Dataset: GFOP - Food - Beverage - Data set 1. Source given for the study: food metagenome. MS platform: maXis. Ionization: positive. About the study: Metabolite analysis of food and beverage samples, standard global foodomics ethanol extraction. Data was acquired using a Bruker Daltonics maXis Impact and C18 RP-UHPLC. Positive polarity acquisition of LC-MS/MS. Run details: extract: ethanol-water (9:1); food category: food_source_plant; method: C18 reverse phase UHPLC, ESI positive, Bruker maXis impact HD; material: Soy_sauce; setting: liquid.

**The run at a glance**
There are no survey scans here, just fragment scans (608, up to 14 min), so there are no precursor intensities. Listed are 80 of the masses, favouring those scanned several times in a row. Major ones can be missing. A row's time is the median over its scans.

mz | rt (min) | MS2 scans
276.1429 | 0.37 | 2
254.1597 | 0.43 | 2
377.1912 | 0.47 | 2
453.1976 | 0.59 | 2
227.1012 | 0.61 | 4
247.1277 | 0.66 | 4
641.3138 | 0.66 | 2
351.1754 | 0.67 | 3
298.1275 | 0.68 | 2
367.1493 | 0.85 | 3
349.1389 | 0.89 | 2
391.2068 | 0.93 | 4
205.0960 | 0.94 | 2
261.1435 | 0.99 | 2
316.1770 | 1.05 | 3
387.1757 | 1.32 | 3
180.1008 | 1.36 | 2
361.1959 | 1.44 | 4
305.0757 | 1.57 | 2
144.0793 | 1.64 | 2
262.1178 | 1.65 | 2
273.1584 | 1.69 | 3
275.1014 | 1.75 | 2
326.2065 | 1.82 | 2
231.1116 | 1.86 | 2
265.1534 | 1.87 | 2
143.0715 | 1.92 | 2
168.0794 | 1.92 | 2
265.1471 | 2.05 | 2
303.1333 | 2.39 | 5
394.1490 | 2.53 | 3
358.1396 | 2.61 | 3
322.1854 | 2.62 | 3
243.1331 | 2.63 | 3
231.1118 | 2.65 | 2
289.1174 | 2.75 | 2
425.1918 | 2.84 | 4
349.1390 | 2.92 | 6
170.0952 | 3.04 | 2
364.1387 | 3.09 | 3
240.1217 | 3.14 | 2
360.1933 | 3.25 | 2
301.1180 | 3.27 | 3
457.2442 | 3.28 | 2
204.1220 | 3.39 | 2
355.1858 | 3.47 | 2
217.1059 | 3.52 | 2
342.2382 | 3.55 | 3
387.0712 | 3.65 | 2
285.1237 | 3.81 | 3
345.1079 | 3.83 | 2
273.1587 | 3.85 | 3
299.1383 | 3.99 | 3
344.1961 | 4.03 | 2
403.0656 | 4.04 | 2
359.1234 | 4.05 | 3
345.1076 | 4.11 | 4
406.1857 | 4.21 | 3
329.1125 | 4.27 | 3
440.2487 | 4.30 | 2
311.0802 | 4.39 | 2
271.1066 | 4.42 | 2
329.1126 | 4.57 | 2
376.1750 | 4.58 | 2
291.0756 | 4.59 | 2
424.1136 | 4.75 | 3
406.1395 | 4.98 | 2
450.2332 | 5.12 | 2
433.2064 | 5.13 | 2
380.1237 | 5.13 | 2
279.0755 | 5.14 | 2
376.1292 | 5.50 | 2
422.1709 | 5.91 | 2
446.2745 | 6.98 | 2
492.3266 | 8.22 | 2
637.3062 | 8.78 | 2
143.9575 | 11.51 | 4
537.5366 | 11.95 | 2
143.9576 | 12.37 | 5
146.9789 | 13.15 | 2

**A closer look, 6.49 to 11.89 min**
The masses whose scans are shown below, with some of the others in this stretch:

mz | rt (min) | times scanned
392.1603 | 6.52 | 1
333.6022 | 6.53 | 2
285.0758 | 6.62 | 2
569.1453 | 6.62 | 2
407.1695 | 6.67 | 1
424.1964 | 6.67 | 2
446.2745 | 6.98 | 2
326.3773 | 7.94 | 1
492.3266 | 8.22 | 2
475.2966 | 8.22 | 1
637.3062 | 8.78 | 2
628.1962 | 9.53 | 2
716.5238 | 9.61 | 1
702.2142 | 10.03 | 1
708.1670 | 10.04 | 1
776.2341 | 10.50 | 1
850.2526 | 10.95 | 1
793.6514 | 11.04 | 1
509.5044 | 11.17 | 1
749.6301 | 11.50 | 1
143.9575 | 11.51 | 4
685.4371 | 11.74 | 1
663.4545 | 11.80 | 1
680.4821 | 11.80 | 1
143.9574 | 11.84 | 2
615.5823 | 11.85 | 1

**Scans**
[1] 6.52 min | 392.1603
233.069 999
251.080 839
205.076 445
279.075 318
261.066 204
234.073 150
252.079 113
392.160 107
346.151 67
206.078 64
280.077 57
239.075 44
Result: Ranked ion formulas (unconfirmed): C22H22N3O4+ 0.30.

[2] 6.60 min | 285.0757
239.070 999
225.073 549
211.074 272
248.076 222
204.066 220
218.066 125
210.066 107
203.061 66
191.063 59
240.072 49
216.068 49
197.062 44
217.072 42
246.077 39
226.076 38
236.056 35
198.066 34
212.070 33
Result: Tentative composition C16H13O5+. Confidence 0.53.
Peaks: 210.066: C14H10O2+• | 211.074: C14H11O2+ (C2H2O3 lost) | 239.070: C15H11O3+ (CH2O2 lost)

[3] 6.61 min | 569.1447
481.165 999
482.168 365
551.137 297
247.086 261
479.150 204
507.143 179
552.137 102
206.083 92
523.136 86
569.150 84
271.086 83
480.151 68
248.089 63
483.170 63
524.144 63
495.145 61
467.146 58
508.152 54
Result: Ranked ion formulas (unconfirmed): C27H31ClN2NaO6S+ 0.13.

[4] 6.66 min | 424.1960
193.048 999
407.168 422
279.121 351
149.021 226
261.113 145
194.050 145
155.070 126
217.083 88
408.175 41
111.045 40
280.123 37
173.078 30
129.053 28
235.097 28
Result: Ion C21H30NO8+, likely [M+NH4]+ of C21H26O8; structure open. Confidence 0.98.
Ranked candidates for C21H26O8 [M+NH4]+: CC1(C)COC(=O)CCCCC(=O)OCCOC(=O)c2ccccc2C(=O)OC1: 0.13 | CC1(C)COC(=O)CCCCC(=O)OCCOC(=O)c2ccc(cc2)C(=O)OC1 (in silico): 0.12 | other: 0.75
Peaks: 149.021: C8H5O3+ | 155.070: C8H11O3+ | 193.048: C10H9O4+ | 217.083: C13H13O3+ | 261.113: C18H15NO+• | 279.121: C15H19O5+ | 407.168: C21H27O8+ (NH3 lost)

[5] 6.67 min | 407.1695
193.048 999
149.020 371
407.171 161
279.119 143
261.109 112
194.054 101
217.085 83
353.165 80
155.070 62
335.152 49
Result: Appears at about the same time as scan 4, and together they fit one molecule, C21H26O8, as [M+NH4]+ there and [M+H]+ here. The ion is then C21H27O8+.
Ranked candidates for C21H26O8 [M+H]+: CC1(C)COC(=O)CCCCC(=O)OCCOC(=O)c2ccccc2C(=O)OC1: 0.15 | CC1(C)COC(=O)CCCCC(=O)OCCOC(=O)c2ccc(cc2)C(=O)OC1 (in silico): 0.05 | other: 0.80
Peaks: 155.070: C8H11O3+ | 193.048: C10H9O4+ | 217.085: C13H13O3+ | 261.109: C15H17O4+ | 279.119: C15H19O5+ | 407.171: precursor

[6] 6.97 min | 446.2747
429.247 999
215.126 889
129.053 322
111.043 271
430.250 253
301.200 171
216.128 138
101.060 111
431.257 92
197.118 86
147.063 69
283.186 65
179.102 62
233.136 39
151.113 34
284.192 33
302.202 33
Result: Ion formula C22H40NO8+; adduct and structure open. Confidence 1.00.
Peaks: 101.060: C5H9O2+ | 111.043: C6H7O2+ | 129.053: C6H9O3+ | 215.126: C11H19O4+ | 283.186: C16H27O4+ | 301.200: C16H29O5+ | 429.247: C22H37O8+ (NH3 lost)

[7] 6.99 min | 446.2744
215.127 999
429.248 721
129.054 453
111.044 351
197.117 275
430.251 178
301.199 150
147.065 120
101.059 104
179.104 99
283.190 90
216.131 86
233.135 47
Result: Ion formula C22H40NO8+; adduct and structure open. Confidence 1.00.
Peaks: 101.059: C5H9O2+ | 111.044: C6H7O2+ | 129.054: C6H9O3+ | 147.065: C6H11O4+ | 197.117: C11H17O3+ | 215.127: C11H19O4+ | 233.135: C11H21O5+ | 301.199: C16H29O5+

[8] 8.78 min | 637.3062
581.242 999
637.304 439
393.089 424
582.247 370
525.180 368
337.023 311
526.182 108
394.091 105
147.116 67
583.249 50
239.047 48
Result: Mass differences fit C4H8 to 581.242. Small ions: 147.116 C11H15+.

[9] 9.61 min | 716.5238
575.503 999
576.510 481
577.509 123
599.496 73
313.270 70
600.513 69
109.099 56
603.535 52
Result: Ion C39H75NO8P+, likely [M+H]+ of C39H74NO8P; structure open. A better scan would help confirm this. Confidence 0.78.
Peaks: 313.270: C19H37O3+ | 575.503: C37H67O4+ | 576.510: C33H71NO4P+

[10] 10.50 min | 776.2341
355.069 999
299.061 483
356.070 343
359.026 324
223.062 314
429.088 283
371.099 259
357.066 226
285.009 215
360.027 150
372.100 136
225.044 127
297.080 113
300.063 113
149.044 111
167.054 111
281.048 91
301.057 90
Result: Reads as siloxane background ion. Confidence 0.95.

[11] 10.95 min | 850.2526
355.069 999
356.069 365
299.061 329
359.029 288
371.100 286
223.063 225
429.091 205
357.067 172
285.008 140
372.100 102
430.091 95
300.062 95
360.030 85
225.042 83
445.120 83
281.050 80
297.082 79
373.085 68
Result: Reads as siloxane background ion. Confidence 0.95.

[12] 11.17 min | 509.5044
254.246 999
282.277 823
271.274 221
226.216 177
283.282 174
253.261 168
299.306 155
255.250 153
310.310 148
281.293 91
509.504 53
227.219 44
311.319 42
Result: [M+H]+ of C32H64N2O2; a weak lead is N-[2-(tetradecanoylamino)ethyl]hexadecanamide, CCCCCCCCCCCCCCCC(=O)NCCNC(=O)CCCCCCCCCCCCC or something close to it. Confidence 0.50. Likely class: Fatty Acyls.
Peaks: 226.216: C14H28NO+ | 253.261: C16H33N2+ | 254.246: C16H32NO+ | 271.274: C16H35N2O+ | 281.293: C18H37N2+ | 282.277: C18H36NO+ | 310.310: C20H40NO+ | 509.504: precursor

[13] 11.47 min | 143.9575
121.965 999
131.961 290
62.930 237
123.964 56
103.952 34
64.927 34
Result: Reads as inorganic or metal-containing ion. Confidence 0.80.

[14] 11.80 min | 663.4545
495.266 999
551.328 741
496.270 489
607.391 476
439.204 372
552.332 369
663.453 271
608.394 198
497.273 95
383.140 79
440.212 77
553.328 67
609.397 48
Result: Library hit: Tris(2,4-di-tert-butylphenyl)phosphate; C42H63O4P; [M+H]+; CC(C)(C)c1ccc(OP(=O)(Oc2ccc(C(C)(C)C)cc2C(C)(C)C)Oc2ccc(C(C)(C)C)cc2C(C)(C)C)c(C(C)(C)C)c1. Compound class: Organic acids and derivatives / Organic phosphoric acids and derivatives.
Peaks: 383.140: C22H24O4P+ | 551.328: C34H48O4P+ | 607.391: C38H56O4P+ (C4H8 lost) | 663.453: precursor

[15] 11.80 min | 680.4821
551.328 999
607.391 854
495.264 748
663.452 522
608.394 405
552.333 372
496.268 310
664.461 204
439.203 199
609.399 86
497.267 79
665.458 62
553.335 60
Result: Appears at about the same time as scan 14, and the two masses fit one molecule, C42H63O4P, as [M+H]+ there and [M+NH4]+ here. [M+NH4]+ of C42H63O4P, probably Tris(2,4-di-tert-butylphenyl)phosphate, CC(C)(C)c1ccc(OP(=O)(Oc2ccc(C(C)(C)C)cc2C(C)(C)C)Oc2ccc(C(C)(C)C)cc2C(C)(C)C)c(C(C)(C)C)c1. Confidence 0.80. Likely class: Organic phosphoric acids and derivatives.
Ranked candidates for C42H63O4P [M+NH4]+: Tris(2,4-di-tert-butylphenyl)phosphate, CC(C)(C)c1ccc(OP(=O)(Oc2ccc(C(C)(C)C)cc2C(C)(C)C)Oc2ccc(C(C)(C)C)cc2C(C)(C)C)c(C(C)(C)C)c1: 0.80 | other: 0.20
Peaks: 439.203: C26H32O4P+ | 495.264: C30H40O4P+ | 551.328: C34H48O4P+ | 663.452: C42H64O4P+ (NH3 lost) | 664.461: C42H65O4P+•

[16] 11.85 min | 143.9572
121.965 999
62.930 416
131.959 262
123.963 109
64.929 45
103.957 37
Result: Reads as inorganic or metal-containing ion. Confidence 0.80.

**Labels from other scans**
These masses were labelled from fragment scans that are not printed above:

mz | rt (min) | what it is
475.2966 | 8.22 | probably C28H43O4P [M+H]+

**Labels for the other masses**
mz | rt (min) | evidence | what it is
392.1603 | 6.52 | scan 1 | unknown
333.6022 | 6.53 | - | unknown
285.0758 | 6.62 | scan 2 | tentatively C16H13O5+
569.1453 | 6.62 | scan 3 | unknown
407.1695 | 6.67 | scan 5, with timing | probably [M+H]+ of the molecule that gives 424.1964 (C21H26O8)
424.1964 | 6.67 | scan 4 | probably C21H26O8 [M+NH4]+
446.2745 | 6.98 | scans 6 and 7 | C22H40NO8+
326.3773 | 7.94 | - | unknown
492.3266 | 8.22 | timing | probably [M+NH4]+ of the molecule that gives 475.2966 (C28H43O4P)
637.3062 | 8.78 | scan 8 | unknown
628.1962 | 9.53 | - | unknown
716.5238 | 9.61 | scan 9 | probably C39H74NO8P [M+H]+
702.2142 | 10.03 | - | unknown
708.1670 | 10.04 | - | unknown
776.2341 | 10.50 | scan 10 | probably a siloxane background ion
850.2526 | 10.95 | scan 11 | probably a siloxane background ion
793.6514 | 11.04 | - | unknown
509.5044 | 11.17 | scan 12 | tentatively N-[2-(tetradecanoylamino)ethyl]hexadecanamide or an isomer, C32H64N2O2 [M+H]+, usually a lab contaminant
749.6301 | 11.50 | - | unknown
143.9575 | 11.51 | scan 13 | probably an inorganic or metal-containing ion
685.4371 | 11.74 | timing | probably [M+Na]+ of the molecule that gives 663.4545 (putatively Tris(2,4-di-tert-butylphenyl)phosphate), usually a lab contaminant
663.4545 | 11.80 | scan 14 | putatively Tris(2,4-di-tert-butylphenyl)phosphate, C42H63O4P [M+H]+, usually a lab contaminant
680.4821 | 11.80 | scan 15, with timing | probably [M+NH4]+ of the molecule that gives 663.4545 (putatively Tris(2,4-di-tert-butylphenyl)phosphate), usually a lab contaminant
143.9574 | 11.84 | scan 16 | probably an inorganic or metal-containing ion
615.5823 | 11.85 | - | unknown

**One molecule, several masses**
- At 6.67 min, 2 masses probably come from one molecule, C21H26O8: 424.1964 [M+NH4]+ and 407.1695 [M+H]+.
- At 8.22 min, 2 masses probably come from one molecule, C28H43O4P: 475.2966 [M+H]+ and 492.3266 [M+NH4]+.
- At 11.80 min, 3 masses probably come from one molecule, putatively Tris(2,4-di-tert-butylphenyl)phosphate (C42H63O4P), usually a lab contaminant: 663.4545 [M+H]+, 685.4371 [M+Na]+ and 680.4821 [M+NH4]+.